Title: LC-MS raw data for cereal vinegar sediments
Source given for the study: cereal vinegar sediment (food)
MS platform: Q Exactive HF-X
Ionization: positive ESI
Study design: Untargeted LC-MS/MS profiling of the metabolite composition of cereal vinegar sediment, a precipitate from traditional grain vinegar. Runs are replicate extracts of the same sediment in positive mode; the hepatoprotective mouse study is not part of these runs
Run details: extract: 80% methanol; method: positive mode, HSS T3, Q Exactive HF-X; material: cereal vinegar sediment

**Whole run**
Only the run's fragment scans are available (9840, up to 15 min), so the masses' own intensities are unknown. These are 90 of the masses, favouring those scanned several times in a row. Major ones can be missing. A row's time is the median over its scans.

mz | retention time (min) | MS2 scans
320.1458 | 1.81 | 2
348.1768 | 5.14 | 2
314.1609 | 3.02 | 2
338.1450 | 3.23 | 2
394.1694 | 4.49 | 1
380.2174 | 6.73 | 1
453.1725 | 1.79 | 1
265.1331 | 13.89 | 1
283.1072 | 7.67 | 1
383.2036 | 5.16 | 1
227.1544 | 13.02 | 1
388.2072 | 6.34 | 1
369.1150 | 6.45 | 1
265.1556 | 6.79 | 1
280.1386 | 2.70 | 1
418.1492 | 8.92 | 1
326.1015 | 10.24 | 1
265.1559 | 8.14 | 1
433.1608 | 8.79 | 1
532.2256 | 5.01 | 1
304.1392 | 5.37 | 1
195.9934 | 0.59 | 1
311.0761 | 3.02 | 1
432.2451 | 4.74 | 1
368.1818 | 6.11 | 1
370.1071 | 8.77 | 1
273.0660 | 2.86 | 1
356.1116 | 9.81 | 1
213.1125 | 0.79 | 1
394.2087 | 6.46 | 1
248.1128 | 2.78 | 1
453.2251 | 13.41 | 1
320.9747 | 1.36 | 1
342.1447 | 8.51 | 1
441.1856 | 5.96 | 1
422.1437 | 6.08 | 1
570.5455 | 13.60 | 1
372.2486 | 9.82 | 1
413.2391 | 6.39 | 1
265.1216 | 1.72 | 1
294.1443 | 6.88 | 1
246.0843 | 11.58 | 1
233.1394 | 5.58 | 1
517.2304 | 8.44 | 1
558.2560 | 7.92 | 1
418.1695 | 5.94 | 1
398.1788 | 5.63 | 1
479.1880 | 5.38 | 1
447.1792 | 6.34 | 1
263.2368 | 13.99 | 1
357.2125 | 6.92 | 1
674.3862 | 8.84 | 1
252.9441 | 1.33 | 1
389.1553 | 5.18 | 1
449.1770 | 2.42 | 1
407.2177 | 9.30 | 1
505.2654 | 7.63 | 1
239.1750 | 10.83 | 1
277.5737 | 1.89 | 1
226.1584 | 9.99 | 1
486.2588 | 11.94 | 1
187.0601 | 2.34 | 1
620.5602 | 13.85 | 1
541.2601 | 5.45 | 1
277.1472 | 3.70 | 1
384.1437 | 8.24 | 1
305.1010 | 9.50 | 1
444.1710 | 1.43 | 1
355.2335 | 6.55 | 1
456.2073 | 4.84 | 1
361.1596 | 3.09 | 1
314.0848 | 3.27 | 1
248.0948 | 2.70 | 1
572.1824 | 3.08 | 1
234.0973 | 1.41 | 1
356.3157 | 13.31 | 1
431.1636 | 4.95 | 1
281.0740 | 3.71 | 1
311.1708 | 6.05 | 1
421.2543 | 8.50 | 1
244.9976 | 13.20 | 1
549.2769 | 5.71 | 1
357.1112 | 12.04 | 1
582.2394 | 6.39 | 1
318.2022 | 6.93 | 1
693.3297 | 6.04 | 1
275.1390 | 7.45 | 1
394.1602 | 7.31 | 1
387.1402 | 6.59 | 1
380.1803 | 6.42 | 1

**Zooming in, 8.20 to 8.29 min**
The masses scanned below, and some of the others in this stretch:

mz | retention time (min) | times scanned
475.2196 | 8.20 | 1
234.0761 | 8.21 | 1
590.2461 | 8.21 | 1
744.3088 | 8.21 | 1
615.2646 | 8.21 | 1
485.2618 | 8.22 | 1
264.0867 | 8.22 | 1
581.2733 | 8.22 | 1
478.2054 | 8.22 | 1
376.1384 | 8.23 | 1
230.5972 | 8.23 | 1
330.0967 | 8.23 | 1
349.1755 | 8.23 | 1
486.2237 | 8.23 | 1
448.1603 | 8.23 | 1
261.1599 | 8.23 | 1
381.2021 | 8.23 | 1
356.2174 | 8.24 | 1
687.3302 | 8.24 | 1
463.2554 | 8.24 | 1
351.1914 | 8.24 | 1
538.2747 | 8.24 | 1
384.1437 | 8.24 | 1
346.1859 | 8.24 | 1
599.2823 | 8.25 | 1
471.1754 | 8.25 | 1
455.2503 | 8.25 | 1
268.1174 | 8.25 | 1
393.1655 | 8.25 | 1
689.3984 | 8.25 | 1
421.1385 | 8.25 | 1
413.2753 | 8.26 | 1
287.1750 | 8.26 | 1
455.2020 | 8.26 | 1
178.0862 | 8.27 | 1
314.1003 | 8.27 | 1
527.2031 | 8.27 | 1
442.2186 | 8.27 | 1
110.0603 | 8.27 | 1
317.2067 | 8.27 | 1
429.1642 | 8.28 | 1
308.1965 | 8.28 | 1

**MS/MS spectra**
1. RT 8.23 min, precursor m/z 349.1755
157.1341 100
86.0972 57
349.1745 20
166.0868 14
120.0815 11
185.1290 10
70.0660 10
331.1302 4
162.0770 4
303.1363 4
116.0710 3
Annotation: Ion C18H25N2O5+, likely [M+H]+ of C18H24N2O5; structure open.
Assigned peaks: 349.1745: C18H25N2O5+ (precursor); 185.1290: C9H17N2O2+; 166.0868: C9H12NO2+; 157.1341: C8H17N2O+; 120.0815: C8H10N+; 86.0972: C5H12N+; 70.0660: C4H8N+

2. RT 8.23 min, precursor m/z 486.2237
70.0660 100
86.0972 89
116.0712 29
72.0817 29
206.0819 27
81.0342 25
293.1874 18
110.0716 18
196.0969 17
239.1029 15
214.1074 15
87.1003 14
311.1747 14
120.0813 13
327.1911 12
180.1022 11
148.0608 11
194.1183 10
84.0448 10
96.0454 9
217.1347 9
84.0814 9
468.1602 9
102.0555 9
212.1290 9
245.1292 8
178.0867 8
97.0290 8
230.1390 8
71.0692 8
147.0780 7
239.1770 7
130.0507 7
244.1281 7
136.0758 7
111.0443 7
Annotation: Small ions: 136.0758 C8H10NO+, 130.0507 C5H8NO3+, 120.0813 C8H10N+, 116.0712 C5H10NO2+, 111.0443 C6H7O2+, 110.0716 C5H8N3+, 102.0555 C4H8NO2+, 97.0290 C5H5O2+, 96.0454 C5H6NO+, 86.0972 C5H12N+, 84.0814 C5H10N+, 84.0448 C4H6NO+, 81.0342 C5H5O+, 70.0660 C4H8N+. Possible markers: 110.0716 (histidine immonium), 86.0972 (leucine or isoleucine immonium), 70.0660 (proline immonium). No confident formula. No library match.

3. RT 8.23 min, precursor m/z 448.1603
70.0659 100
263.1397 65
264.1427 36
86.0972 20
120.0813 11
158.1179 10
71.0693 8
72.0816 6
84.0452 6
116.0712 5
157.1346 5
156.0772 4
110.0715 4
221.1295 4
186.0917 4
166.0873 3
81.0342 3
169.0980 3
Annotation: Small ions: 158.1179 C8H16NO2+, 120.0813 C8H10N+, 116.0712 C5H10NO2+, 86.0972 C5H12N+, 84.0452 C4H6NO+, 72.0816 C4H10N+, 70.0659 C4H8N+. Possible markers: 86.0972 (leucine or isoleucine immonium), 70.0659 (proline immonium). No confident formula. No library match.

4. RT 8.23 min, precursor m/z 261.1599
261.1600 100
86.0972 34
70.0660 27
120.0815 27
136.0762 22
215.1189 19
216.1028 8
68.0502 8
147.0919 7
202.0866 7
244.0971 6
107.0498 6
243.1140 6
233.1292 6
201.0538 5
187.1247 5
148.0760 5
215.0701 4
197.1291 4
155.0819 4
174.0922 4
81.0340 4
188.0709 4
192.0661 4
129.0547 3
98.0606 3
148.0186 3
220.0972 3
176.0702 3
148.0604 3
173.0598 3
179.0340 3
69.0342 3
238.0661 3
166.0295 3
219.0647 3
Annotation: Tentative composition C15H21N2O2+.
Assigned peaks: 261.1600: C15H21N2O2+ (precursor); 233.1292: C13H17N2O2+ (loss of C2H4); 216.1028: C13H14NO2+ (loss of C2H7N); 215.1189: C13H15N2O+ (loss of C2H6O); 202.0866: C12H12NO2+ (loss of C3H9N); 197.1291: C10H17N2O2+ (loss of C5H4); 188.0709: C11H10NO2+ (loss of C4H11N); 187.1247: C12H15N2+ (loss of C3H6O2); 174.0922: C11H12NO+ (loss of C4H9NO); 173.0598: C11H9O2+ (loss of C4H12N2); 155.0819: C7H11N2O2+; 148.0760: C9H10NO+; 147.0919: C9H11N2+; 136.0762: C8H10NO+; 120.0815: C8H10N+; 107.0498: C7H7O+; 98.0606: C5H8NO+; 86.0972: C5H12N+; 81.0340: C5H5O+; 70.0660: C4H8N+; 69.0342: C4H5O+; 68.0502: C4H6N+

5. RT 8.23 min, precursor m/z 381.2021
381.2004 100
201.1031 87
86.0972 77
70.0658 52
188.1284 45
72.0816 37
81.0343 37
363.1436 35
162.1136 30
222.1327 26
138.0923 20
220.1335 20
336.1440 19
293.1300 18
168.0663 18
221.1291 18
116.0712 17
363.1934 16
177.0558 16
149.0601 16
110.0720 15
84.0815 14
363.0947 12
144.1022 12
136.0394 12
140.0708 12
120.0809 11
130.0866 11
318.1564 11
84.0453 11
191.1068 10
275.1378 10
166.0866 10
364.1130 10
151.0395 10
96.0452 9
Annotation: Mass differences fit H2O to 363.1934. Formula candidates: C19H29N2O6+ 0.92. Top candidate: [M+H]+ of C19H28N2O6. If C19H29N2O6+: assigned ions: 363.1934 C19H27N2O5+, 293.1300 C18H17N2O2+, 221.1291 C12H17N2O2+, 220.1335 C13H18NO2+, 201.1031 C12H13N2O+, 191.1068 C12H15O2+, 188.1284 C9H18NO3+, 177.0558 C10H9O3+, 168.0663 C8H10NO3+, 166.0866 C9H12NO2+, 162.1136 C7H16NO3+, 151.0395 C8H7O3+, 149.0601 C9H9O2+, 144.1022 C7H14NO2+, 140.0708 C7H10NO2+, 138.0923 C8H12NO+, 136.0394 C7H6NO2+, 130.0866 C6H12NO2+, 120.0809 C8H10N+, 116.0712 C5H10NO2+, 96.0452 C5H6NO+, 86.0972 C5H12N+, 84.0815 C5H10N+, 84.0453 C4H6NO+, 81.0343 C5H5O+, 72.0816 C4H10N+, 70.0658 C4H8N+. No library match.

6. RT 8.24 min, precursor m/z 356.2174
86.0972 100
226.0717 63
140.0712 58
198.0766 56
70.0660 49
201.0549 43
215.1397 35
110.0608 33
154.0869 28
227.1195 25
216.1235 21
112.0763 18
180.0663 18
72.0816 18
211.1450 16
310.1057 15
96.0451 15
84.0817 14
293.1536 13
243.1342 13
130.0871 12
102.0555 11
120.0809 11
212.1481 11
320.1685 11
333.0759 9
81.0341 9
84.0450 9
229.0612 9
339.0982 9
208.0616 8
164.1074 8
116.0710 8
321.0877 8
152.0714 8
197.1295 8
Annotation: Ion C17H30N3O5+, likely [M+H]+ of C17H29N3O5; structure open.
Assigned peaks: 243.1342: C11H19N2O4+; 227.1195: C14H15N2O+; 226.0717: C10H12NO5+; 216.1235: C10H18NO4+; 215.1397: C10H19N2O3+; 211.1450: C11H19N2O2+; 198.0766: C9H12NO4+; 197.1295: C10H17N2O2+; 180.0663: C9H10NO3+; 164.1074: C10H14NO+; 154.0869: C8H12NO2+; 152.0714: C8H10NO2+; 140.0712: C7H10NO2+; 130.0871: C6H12NO2+; 120.0809: C8H10N+; 116.0710: C5H10NO2+; 112.0763: C6H10NO+; 110.0608: C6H8NO+; 102.0555: C4H8NO2+; 96.0451: C5H6NO+; 86.0972: C5H12N+; 84.0817: C5H10N+; 84.0450: C4H6NO+; 81.0341: C5H5O+; 72.0816: C4H10N+; 70.0660: C4H8N+

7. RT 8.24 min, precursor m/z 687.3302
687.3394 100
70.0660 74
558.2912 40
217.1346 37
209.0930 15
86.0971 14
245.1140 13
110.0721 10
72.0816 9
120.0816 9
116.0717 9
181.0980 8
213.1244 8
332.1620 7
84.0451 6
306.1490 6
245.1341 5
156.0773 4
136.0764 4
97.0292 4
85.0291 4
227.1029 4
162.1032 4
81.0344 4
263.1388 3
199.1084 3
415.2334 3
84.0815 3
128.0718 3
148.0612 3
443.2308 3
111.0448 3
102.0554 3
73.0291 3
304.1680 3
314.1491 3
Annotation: Ion C31H48N6NaO10+, likely [M+Na]+ of C31H48N6O10; structure open. Another ion of the same compound would help confirm this.
Assigned peaks: 687.3394: C31H48N6NaO10+ (precursor); 558.2912: C26H41N5NaO7+; 332.1620: C17H22N3O4+; 217.1346: C13H17N2O+; 213.1244: C10H17N2O3+; 209.0930: C10H13N2O3+; 199.1084: C9H15N2O3+; 181.0980: C9H13N2O2+; 162.1032: C9H12N3+; 156.0773: C6H10N3O2+; 148.0612: C5H10NO4+; 136.0764: C8H10NO+; 128.0718: C6H10NO2+; 120.0816: C8H10N+; 116.0717: C5H10NO2+; 111.0448: C6H7O2+; 110.0721: C5H8N3+; 102.0554: C4H8NO2+; 97.0292: C5H5O2+; 86.0971: C5H12N+; 85.0291: C4H5O2+; 84.0815: C5H10N+; 84.0451: C4H6NO+; 81.0344: C5H5O+; 73.0291: C3H5O2+; 72.0816: C4H10N+; 70.0660: C4H8N+

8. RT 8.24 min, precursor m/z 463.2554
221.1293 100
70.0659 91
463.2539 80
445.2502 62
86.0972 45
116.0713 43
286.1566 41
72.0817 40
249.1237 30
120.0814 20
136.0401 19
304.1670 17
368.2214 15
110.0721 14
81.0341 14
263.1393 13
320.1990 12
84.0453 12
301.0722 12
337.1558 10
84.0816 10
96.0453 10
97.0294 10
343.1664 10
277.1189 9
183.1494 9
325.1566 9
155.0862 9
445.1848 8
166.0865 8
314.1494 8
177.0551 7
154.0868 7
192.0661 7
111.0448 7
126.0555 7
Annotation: Small ions: 155.0862 C12H11+, 154.0868 C8H12NO2+, 126.0555 C6H8NO2+, 120.0814 C8H10N+, 116.0713 C5H10NO2+, 111.0448 C6H7O2+, 110.0721 C5H8N3+, 97.0294 C5H5O2+, 96.0453 C5H6NO+, 86.0972 C5H12N+, 84.0816 C5H10N+, 84.0453 C4H6NO+, 81.0341 C5H5O+, 70.0659 C4H8N+. Possible markers: 120.0814 (phenylalanine immonium), 86.0972 (leucine or isoleucine immonium), 70.0659 (proline immonium). No confident formula. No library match.

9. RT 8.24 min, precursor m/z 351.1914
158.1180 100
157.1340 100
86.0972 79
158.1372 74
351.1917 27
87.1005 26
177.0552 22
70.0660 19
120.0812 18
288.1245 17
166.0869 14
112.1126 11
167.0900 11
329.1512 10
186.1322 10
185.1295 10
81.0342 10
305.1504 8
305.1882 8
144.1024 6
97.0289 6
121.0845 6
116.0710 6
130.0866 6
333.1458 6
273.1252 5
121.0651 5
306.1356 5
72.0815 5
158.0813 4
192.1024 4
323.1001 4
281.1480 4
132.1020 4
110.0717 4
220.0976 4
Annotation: Ion C18H27N2O5+, likely [M+H]+ of C18H26N2O5; structure open.
Assigned peaks: 351.1917: C18H27N2O5+ (precursor); 306.1356: C16H20NO5+ (loss of C2H7N); 305.1882: C17H25N2O3+ (loss of CH2O2); 305.1504: C16H21N2O4+ (loss of C2H6O); 288.1245: C16H18NO4+; 273.1252: C15H17N2O3+; 192.1024: C11H14NO2+; 185.1295: C9H17N2O2+; 177.0552: C10H9O3+; 166.0869: C9H12NO2+; 158.1180: C8H16NO2+; 158.0813: C7H12NO3+; 157.1340: C8H17N2O+; 144.1024: C7H14NO2+; 130.0866: C6H12NO2+; 121.0651: C8H9O+; 120.0812: C8H10N+; 116.0710: C5H10NO2+; 112.1126: C7H14N+; 97.0289: C5H5O2+; 86.0972: C5H12N+; 81.0342: C5H5O+; 72.0815: C4H10N+; 70.0660: C4H8N+
Structure candidates for C18H26N2O5 [M+H]+, most likely first: CC(C)CC(NC(C)C(=O)NC(Cc1ccccc1)C(=O)O)C(=O)O 0.19; CC(C)CC(NC(C)C(=O)O)C(=O)NC(Cc1ccccc1)C(=O)O 0.06; other 0.75

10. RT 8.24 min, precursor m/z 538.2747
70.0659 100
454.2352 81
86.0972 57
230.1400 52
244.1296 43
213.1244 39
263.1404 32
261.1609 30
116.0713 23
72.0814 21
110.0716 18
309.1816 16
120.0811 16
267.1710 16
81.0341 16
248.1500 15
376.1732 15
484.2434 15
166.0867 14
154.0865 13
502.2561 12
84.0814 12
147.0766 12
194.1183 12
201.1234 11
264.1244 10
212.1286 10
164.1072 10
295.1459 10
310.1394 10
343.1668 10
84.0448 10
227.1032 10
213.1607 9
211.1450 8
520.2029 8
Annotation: Tentative composition C26H40N3O9+.
Assigned peaks: 502.2561: C26H36N3O7+ (loss of 2 H2O); 484.2434: C23H36N2O9+•; 454.2352: C25H32N3O5+; 376.1732: C15H26N3O8+; 343.1668: C19H23N2O4+; 309.1816: C16H25N2O4+; 295.1459: C18H19N2O2+; 267.1710: C14H23N2O3+; 264.1244: C14H18NO4+; 263.1404: C14H19N2O3+; 261.1609: C15H21N2O2+; 248.1500: C11H22NO5+; 244.1296: C10H18N3O4+; 230.1400: C11H20NO4+; 227.1032: C10H15N2O4+; 213.1607: C11H21N2O2+; 213.1244: C10H17N2O3+; 212.1286: C11H18NO3+; 211.1450: C11H19N2O2+; 201.1234: C9H17N2O3+; 194.1183: C11H16NO2+; 166.0867: C9H12NO2+; 164.1072: C10H14NO+; 154.0865: C8H12NO2+; 147.0766: C5H11N2O3+; 120.0811: C8H10N+; 116.0713: C5H10NO2+; 110.0716: C5H8N3+; 86.0972: C5H12N+; 84.0814: C5H10N+; 84.0448: C4H6NO+; 81.0341: C5H5O+; 72.0814: C4H10N+; 70.0659: C4H8N+

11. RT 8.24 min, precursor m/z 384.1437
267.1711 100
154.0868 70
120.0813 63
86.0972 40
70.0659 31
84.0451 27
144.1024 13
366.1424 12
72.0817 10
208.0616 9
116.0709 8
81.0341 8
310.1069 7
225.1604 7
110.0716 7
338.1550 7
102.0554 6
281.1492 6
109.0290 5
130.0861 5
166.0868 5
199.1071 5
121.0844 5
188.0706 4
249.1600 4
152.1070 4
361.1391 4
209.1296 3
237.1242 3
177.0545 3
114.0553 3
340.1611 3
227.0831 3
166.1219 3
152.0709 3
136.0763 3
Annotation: Small ions: 154.0868 C8H12NO2+, 144.1024 C7H14NO2+, 120.0813 C8H10N+, 116.0709 C5H10NO2+, 110.0716 C5H8N3+, 109.0290 C6H5O2+, 102.0554 C4H8NO2+, 86.0972 C5H12N+, 84.0451 C4H6NO+, 81.0341 C5H5O+, 70.0659 C4H8N+. Possible markers: 120.0813 (phenylalanine immonium), 86.0972 (leucine or isoleucine immonium), 84.0451 (glutamate or glutamine fragment). No confident formula. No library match.

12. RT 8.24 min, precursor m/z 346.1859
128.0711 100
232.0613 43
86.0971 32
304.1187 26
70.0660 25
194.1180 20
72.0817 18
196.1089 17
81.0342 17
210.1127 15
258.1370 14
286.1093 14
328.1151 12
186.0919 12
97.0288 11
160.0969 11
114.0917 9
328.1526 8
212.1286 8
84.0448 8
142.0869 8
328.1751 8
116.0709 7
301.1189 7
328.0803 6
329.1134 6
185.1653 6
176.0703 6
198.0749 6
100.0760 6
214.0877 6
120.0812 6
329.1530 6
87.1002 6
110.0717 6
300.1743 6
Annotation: Small ions: 142.0869 C7H12NO2+, 128.0711 C6H10NO2+, 120.0812 C8H10N+, 116.0709 C5H10NO2+, 114.0917 C6H12NO+, 110.0717 C5H8N3+, 100.0760 C5H10NO+, 97.0288 C5H5O2+, 86.0971 C5H12N+, 84.0448 C4H6NO+, 81.0342 C5H5O+, 70.0660 C4H8N+. Possible markers: 86.0971 (leucine or isoleucine immonium), 70.0660 (proline immonium). No confident formula. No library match.

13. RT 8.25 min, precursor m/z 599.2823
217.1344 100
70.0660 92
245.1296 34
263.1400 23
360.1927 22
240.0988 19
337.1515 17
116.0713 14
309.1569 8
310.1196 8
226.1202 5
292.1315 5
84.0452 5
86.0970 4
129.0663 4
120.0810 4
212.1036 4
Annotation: Tentative composition C29H39N6O8+.
Assigned peaks: 360.1927: C19H26N3O4+; 337.1515: C15H21N4O5+; 310.1196: C17H16N3O3+; 263.1400: C14H19N2O3+; 245.1296: C14H17N2O2+; 240.0988: C10H14N3O4+; 226.1202: C10H16N3O3+; 217.1344: C13H17N2O+; 129.0663: C5H9N2O2+; 116.0713: C5H10NO2+; 86.0970: C5H12N+; 84.0452: C4H6NO+; 70.0660: C4H8N+

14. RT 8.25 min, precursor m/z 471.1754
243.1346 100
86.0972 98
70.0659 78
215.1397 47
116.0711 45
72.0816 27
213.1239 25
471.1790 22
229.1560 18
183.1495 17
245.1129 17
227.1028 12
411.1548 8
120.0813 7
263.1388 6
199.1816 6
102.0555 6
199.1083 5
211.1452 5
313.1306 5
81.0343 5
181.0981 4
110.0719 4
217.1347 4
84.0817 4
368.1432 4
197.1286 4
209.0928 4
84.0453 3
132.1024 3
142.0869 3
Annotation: Small ions: 120.0813 C8H10N+, 116.0711 C5H10NO2+, 102.0555 C4H8NO2+, 86.0972 C5H12N+, 72.0816 C4H10N+, 70.0659 C4H8N+. Possible markers: 86.0972 (leucine or isoleucine immonium), 70.0659 (proline immonium). No confident formula. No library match.

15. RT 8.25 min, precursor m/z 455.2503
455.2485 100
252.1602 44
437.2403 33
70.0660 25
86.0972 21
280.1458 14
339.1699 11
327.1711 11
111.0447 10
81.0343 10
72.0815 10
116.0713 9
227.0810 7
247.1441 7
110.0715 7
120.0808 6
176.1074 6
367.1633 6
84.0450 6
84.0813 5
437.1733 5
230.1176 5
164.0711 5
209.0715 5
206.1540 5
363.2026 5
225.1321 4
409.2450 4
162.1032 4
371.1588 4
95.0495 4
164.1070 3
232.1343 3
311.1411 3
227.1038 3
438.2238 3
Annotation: Formula candidates: C21H35N4O7+ 0.75. Top candidate: [M+H]+ of C21H34N4O7. If C21H35N4O7+: fragment formulas: 437.2403 C21H33N4O6+, 371.1588 C15H23N4O7+, 367.1633 C16H23N4O6+, 327.1711 C19H23N2O3+, 311.1411 C18H19N2O3+, 252.1602 C14H22NO3+, 232.1343 C14H18NO2+, 227.1038 C10H15N2O4+, 209.0715 C13H9N2O+, 206.1540 C13H20NO+, 176.1074 C11H14NO+, 164.1070 C10H14NO+, 164.0711 C9H10NO2+, 162.1032 C9H12N3+, 120.0808 C8H10N+, 116.0713 C5H10NO2+, 111.0447 C6H7O2+, 110.0715 C5H8N3+, 95.0495 C6H7O+, 86.0972 C5H12N+, 84.0813 C5H10N+, 84.0450 C4H6NO+, 81.0343 C5H5O+, 72.0815 C4H10N+, 70.0660 C4H8N+. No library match.

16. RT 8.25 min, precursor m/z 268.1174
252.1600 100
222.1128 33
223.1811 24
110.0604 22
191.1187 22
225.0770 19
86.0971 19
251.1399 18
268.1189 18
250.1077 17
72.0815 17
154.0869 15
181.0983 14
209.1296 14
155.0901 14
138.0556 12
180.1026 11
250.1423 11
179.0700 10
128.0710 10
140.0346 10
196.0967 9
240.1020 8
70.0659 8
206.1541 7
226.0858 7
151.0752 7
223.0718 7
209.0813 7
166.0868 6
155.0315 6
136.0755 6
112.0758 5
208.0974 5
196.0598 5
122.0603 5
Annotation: Ion C13H18NO5+, likely [M+H]+ of C13H17NO5; structure open.

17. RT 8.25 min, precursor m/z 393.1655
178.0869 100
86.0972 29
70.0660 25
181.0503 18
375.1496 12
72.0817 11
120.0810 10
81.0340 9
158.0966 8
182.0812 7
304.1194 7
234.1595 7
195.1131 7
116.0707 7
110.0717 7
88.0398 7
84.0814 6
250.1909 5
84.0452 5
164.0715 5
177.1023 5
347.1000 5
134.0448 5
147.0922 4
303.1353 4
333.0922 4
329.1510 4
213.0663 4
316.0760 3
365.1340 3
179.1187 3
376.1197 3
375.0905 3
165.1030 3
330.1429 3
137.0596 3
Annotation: Small ions: 158.0966 C11H12N+, 120.0810 C8H10N+, 116.0707 C5H10NO2+, 110.0717 C5H8N3+, 88.0398 C3H6NO2+, 86.0972 C5H12N+, 84.0814 C5H10N+, 81.0340 C5H5O+, 70.0660 C4H8N+. Possible markers: 86.0972 (leucine or isoleucine immonium), 70.0660 (proline immonium). Formula candidates: C19H25N2O7+ 0.49. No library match.

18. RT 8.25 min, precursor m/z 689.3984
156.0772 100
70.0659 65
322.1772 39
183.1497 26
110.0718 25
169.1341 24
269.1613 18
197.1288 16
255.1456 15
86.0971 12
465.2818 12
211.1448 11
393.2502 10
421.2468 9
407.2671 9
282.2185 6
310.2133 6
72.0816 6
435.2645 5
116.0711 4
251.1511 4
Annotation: Small ions: 169.1341 C9H17N2O+, 156.0772 C6H10N3O2+, 110.0718 C5H8N3+, 86.0971 C5H12N+, 72.0816 C4H10N+, 70.0659 C4H8N+. Possible markers: 110.0718 (histidine immonium), 70.0659 (proline immonium). No confident formula. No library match.

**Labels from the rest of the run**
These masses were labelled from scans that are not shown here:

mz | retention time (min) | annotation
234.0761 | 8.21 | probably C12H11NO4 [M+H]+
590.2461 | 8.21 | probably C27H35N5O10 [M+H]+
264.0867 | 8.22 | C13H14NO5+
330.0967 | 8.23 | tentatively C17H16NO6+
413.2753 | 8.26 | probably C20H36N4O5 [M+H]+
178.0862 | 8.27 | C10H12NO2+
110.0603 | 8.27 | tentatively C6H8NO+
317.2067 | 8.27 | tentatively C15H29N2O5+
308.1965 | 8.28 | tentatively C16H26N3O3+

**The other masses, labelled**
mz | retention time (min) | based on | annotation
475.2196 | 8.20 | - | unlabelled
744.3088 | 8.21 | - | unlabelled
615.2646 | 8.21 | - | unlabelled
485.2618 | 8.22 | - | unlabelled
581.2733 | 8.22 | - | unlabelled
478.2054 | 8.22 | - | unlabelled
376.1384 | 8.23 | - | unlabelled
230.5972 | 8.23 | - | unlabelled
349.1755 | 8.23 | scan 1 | probably C18H24N2O5 [M+H]+
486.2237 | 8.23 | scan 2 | unlabelled
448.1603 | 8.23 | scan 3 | unlabelled
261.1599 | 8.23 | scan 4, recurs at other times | tentatively C15H21N2O2+ (perhaps background, or a peak's tail)
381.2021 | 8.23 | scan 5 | unlabelled
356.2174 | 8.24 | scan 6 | probably C17H29N3O5 [M+H]+
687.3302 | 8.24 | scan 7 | probably C31H48N6O10 [M+Na]+
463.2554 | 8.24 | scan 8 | unlabelled
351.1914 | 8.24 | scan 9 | probably C18H26N2O5 [M+H]+
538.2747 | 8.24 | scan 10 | tentatively C26H40N3O9+
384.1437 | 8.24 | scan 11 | unlabelled
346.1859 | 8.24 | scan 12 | unlabelled
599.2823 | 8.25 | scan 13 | tentatively C29H39N6O8+
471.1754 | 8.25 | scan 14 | unlabelled
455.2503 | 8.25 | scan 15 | unlabelled
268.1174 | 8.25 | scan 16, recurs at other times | probably C13H17NO5 [M+H]+ (perhaps background, or a peak's tail)
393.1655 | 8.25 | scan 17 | unlabelled
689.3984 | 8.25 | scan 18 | unlabelled
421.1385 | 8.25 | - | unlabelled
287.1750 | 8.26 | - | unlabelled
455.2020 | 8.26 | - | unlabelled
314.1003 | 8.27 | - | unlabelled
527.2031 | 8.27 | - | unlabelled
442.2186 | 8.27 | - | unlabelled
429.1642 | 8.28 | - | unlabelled